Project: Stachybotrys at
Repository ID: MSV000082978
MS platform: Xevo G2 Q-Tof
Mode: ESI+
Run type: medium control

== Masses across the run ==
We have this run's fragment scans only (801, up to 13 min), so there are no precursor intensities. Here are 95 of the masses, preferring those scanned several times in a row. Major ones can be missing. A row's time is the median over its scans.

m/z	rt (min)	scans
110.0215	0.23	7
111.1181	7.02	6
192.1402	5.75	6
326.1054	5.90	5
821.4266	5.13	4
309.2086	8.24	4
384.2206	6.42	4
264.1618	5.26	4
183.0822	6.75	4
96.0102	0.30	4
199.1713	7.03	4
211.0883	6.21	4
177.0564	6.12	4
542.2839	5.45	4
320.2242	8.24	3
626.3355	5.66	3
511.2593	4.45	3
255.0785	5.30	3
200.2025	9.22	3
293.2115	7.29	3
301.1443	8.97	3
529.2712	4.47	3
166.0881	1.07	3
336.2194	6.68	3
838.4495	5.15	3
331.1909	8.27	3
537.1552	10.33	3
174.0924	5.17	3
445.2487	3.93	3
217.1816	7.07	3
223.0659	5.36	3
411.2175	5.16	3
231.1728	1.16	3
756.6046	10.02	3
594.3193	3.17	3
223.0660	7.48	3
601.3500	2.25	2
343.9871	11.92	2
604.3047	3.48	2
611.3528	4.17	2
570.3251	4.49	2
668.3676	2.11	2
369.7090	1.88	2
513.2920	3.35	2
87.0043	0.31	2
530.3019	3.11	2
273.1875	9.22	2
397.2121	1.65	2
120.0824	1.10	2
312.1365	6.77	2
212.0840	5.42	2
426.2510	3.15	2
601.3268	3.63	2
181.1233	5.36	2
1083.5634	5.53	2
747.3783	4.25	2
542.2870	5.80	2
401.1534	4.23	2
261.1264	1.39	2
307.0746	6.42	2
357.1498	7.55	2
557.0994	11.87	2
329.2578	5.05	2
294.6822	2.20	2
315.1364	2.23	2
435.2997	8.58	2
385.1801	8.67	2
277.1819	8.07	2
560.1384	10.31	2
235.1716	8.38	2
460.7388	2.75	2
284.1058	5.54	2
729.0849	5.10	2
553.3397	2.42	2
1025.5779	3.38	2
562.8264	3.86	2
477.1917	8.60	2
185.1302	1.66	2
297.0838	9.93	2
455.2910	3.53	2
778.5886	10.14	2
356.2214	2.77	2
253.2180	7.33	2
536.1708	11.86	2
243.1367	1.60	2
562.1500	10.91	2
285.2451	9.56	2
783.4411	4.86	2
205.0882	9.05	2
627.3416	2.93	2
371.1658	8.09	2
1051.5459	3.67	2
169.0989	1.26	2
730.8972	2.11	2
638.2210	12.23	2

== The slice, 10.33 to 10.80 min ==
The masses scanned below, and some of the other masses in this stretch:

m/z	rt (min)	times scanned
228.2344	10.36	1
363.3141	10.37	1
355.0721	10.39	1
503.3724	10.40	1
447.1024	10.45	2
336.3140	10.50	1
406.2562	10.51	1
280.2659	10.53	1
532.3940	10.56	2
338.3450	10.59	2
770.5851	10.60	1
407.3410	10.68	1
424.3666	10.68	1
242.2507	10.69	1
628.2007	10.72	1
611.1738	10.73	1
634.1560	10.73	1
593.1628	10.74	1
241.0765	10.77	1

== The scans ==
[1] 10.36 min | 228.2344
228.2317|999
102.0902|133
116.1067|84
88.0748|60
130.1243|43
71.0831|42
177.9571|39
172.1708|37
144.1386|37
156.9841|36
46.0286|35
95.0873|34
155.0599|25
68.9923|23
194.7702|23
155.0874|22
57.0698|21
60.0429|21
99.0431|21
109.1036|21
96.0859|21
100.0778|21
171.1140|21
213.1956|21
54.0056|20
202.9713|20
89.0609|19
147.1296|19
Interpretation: Ion C14H30NO+, likely [M+H]+ of C14H29NO; structure open.

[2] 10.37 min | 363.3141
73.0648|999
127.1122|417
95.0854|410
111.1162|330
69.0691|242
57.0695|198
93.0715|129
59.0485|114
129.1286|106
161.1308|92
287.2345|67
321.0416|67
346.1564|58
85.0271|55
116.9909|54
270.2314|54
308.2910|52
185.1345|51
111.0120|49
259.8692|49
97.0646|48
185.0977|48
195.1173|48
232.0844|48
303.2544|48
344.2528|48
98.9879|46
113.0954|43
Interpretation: Tentative composition C20H43O5+.
Candidates for C20H42O5 [M+H]+, with the chance of each:
  0.20 3-[4-(1,1-dimethoxypropyl)dodecoxy]propane-1,2-diol, CCCCCCCCC(CCCOCC(O)CO)C(CC)(OC)OC
  0.06 3-[3-(1,1-diethoxyethyl)undecoxy]propane-1,2-diol, CCCCCCCCC(CCOCC(O)CO)C(C)(OCC)OCC
  0.06 3,6,9,12-Tetraoxatetracosan-1-ol, CCCCCCCCCCCCOCCOCCOCCOCCO
  0.05 6-[4-[4-(6-hydroxyhexoxy)butoxy]butoxy]hexan-1-ol, OCCCCCCOCCCCOCCCCOCCCCCCO
  0.63 none of these
Peak assignments:
  57.0695 C4H9+
  59.0485 C3H7O+
  69.0691 C5H9+
  73.0648 C4H9O+
  95.0854 C7H11+
  97.0646 C6H9O+
  111.1162 C8H15+
  113.0954 C7H13O+
  127.1122 C8H15O+
  303.2544 C17H35O4+

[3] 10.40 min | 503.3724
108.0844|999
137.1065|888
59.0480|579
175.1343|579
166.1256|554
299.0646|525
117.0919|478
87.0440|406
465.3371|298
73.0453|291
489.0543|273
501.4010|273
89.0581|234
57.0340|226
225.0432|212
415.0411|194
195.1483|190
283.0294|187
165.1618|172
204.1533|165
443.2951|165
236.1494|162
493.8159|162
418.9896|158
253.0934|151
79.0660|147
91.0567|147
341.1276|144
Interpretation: Small ions: 137.1065 C8H13N2+, 117.0919 C6H13O2+, 87.0440 C4H7O2+, 59.0480 C3H7O+, 57.0340 C3H5O+.

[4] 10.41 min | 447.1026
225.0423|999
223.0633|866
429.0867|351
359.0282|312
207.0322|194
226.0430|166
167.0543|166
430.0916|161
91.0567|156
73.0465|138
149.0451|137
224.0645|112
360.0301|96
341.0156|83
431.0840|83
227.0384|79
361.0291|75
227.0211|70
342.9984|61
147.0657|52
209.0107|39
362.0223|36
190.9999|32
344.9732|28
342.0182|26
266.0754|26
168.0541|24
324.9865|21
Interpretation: Reads as siloxane background ion.

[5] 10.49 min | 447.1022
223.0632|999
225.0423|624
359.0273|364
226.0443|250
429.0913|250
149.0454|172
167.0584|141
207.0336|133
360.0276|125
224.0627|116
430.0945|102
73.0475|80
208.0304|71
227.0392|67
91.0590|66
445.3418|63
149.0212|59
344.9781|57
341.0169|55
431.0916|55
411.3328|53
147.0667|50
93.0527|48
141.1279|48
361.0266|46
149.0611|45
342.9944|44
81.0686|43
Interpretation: Reads as siloxane background ion.

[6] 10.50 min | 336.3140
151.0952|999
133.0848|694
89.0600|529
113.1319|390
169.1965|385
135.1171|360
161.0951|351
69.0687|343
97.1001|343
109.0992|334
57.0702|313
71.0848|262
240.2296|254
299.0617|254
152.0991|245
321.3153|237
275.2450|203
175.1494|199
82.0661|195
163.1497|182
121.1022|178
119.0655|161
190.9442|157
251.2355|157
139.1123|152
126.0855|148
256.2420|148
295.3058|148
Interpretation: Tentative composition C18H42NO4+.

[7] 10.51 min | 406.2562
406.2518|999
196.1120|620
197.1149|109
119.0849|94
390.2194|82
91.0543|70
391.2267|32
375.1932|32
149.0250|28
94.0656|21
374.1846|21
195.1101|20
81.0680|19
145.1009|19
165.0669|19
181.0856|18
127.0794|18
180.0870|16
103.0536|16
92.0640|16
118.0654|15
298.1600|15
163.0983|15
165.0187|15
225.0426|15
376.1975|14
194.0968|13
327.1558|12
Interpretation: Likely diAMS, CC(C)(c1ccccc1)c1ccc(Nc2ccc(C(C)(C)c3ccccc3)cc2)cc1 (C30H31N, [M+H]+).
Candidates for C30H31N [M+H]+, with the chance of each:
  0.80 diAMS, CC(C)(c1ccccc1)c1ccc(Nc2ccc(C(C)(C)c3ccccc3)cc2)cc1
  0.20 none of these
Peak assignments:
  91.0543 C7H7+
  119.0849 C9H11+
  196.1120 C14H14N+
  390.2194 C29H28N+
  406.2518 precursor

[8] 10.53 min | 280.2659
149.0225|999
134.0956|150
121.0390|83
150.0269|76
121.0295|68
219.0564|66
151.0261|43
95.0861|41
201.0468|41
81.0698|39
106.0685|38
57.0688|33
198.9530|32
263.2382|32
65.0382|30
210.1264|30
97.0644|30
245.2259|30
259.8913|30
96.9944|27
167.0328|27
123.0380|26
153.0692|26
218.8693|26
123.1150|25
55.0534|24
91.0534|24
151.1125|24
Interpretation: Tentative composition C18H34NO+. Some main peaks are unassigned, so the spectrum may be mixed.

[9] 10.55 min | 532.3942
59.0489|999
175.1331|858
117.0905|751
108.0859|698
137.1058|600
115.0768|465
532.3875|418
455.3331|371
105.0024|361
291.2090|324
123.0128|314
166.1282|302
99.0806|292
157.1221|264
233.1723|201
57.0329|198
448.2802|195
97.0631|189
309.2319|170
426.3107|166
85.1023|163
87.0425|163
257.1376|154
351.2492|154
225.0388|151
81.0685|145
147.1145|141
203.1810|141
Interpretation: Small ions: 59.0489 C3H7O+, 57.0329 C3H5O+.

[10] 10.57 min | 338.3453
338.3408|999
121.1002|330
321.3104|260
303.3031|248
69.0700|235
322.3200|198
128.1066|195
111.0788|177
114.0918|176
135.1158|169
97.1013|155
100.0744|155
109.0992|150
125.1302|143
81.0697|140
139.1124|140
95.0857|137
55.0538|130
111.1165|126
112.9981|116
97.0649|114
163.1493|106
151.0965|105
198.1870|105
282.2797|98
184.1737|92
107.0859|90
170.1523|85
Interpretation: A weak lead: FA 22:1 amide, C22H43NO, [M+H]+.
Peak assignments:
  55.0538 C4H7+
  69.0700 C5H9+
  81.0697 C6H9+
  95.0857 C7H11+
  97.0649 C6H9O+
  97.1013 C7H13+
  107.0859 C8H11+
  111.1165 C8H15+
  114.0918 C6H12NO+
  121.1002 C9H13+
  128.1066 C7H14NO+
  135.1158 C10H15+
  139.1124 C9H15O+
  282.2797 C18H36NO+
  303.3031 C22H39+
  338.3408 precursor

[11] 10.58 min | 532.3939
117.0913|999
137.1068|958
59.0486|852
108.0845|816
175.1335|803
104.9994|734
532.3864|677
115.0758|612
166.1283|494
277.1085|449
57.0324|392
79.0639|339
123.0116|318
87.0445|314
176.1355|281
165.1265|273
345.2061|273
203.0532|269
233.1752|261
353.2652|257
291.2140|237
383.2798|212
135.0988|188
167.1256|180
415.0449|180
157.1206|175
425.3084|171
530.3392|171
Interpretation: Small ions: 137.1068 C8H13N2+, 117.0913 C6H13O2+, 115.0758 C6H11O2+, 87.0445 C4H7O2+, 59.0486 C3H7O+, 57.0324 C3H5O+.

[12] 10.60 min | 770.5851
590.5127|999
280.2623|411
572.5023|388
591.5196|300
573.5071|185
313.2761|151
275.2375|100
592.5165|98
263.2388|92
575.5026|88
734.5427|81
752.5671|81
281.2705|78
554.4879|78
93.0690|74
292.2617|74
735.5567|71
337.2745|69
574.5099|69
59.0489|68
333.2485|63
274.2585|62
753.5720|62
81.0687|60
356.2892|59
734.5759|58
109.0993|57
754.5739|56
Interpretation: Probably HexCer 37:3;O4, C43H79NO10, as [M+H]+.
Peak assignments:
  59.0489 C3H7O+
  81.0687 C6H9+
  93.0690 C7H9+
  275.2375 C19H31O+
  280.2623 C18H34NO+
  292.2617 C19H34NO+
  313.2761 C22H35N+•
  337.2745 C21H37O3+
  572.5023 C37H66NO3+
  575.5026 C37H67O4+
  590.5127 C37H68NO4+
  591.5196 C34H71O7+
  752.5671 C43H78NO9+

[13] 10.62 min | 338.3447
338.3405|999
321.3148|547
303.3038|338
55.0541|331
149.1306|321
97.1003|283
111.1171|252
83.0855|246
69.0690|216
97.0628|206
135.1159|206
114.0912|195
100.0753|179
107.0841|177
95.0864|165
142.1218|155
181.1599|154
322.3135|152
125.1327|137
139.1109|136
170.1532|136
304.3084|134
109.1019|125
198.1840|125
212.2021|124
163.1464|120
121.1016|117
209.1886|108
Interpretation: Ion C22H44NO+, likely [M+H]+ of C22H43NO; structure open. Likely class: Fatty Acyls.
Peak assignments:
  55.0541 C4H7+
  69.0690 C5H9+
  83.0855 C6H11+
  95.0864 C7H11+
  97.1003 C7H13+
  100.0753 C5H10NO+
  109.1019 C8H13+
  111.1171 C8H15+
  114.0912 C6H12NO+
  121.1016 C9H13+
  125.1327 C9H17+
  135.1159 C10H15+
  139.1109 C9H15O+
  142.1218 C8H16NO+
  170.1532 C10H20NO+
  198.1840 C12H24NO+
  209.1886 C14H25O+
  212.2021 C13H26NO+
  303.3038 C22H39+
  321.3148 C22H41O+
  338.3405 precursor

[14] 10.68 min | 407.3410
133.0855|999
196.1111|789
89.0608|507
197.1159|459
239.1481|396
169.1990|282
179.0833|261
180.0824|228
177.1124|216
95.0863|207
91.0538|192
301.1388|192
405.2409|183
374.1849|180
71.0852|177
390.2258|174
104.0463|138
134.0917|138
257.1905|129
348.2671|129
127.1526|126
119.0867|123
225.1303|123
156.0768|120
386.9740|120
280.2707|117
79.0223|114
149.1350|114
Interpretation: Tentative composition C22H47O6+. A better scan would help confirm this.

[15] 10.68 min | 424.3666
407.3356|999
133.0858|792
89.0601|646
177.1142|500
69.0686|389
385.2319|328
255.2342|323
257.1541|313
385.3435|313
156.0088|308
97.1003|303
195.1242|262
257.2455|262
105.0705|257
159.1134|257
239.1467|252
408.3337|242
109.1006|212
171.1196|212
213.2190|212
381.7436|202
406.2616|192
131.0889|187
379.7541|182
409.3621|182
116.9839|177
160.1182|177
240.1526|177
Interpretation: Tentative composition C22H50NO6+.

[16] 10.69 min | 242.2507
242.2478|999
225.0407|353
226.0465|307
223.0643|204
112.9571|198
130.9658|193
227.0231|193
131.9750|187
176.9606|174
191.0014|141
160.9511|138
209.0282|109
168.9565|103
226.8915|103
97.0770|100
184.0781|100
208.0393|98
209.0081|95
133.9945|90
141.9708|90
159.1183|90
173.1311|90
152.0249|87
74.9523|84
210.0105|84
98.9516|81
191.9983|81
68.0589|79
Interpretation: Unassigned.

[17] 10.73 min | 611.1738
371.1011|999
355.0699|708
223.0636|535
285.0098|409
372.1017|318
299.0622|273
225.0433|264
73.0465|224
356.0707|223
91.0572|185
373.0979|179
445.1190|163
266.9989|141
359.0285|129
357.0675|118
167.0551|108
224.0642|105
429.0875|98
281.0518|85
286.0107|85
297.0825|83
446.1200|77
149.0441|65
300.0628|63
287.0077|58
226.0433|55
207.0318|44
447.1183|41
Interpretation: Reads as siloxane background ion.

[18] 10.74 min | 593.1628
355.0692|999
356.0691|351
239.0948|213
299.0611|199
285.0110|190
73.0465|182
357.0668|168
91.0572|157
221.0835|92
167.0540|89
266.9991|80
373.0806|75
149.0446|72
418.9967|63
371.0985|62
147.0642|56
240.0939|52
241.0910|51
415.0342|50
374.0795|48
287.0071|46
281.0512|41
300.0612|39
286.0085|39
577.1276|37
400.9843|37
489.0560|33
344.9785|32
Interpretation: Reads as siloxane background ion.

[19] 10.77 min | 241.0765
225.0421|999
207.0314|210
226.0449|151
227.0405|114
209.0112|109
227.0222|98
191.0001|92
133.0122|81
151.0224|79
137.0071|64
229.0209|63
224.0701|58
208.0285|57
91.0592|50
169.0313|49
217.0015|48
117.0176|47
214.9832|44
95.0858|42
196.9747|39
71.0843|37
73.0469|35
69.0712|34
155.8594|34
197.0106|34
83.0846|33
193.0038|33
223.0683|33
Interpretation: Tentative composition C9H21OS3+. Another ion of the same compound would help confirm this.
Peak assignments:
  95.0858 C7H11+
  207.0314 C8H15S3+
  225.0421 C8H17OS3+

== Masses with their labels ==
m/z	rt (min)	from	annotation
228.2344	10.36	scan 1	probably C14H29NO [M+H]+
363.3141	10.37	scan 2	tentatively C20H43O5+
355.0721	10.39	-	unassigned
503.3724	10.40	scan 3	unassigned
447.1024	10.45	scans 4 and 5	probably a siloxane background ion
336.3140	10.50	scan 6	tentatively C18H42NO4+
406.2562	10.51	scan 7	likely diAMS, C30H31N [M+H]+, usually a lab contaminant
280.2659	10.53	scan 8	tentatively C18H34NO+ (the spectrum may be mixed)
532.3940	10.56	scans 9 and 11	unassigned
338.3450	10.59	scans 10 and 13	tentatively FA 22:1 amide, C22H43NO [M+H]+, usually a lab contaminant
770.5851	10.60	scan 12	likely HexCer 37:3;O4, C43H79NO10 [M+H]+
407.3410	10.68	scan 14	tentatively C22H47O6+
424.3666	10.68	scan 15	tentatively C22H50NO6+
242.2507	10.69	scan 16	unassigned
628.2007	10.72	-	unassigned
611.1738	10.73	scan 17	probably a siloxane background ion
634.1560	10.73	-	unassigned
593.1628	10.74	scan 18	probably a siloxane background ion
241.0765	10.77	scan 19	tentatively C9H21OS3+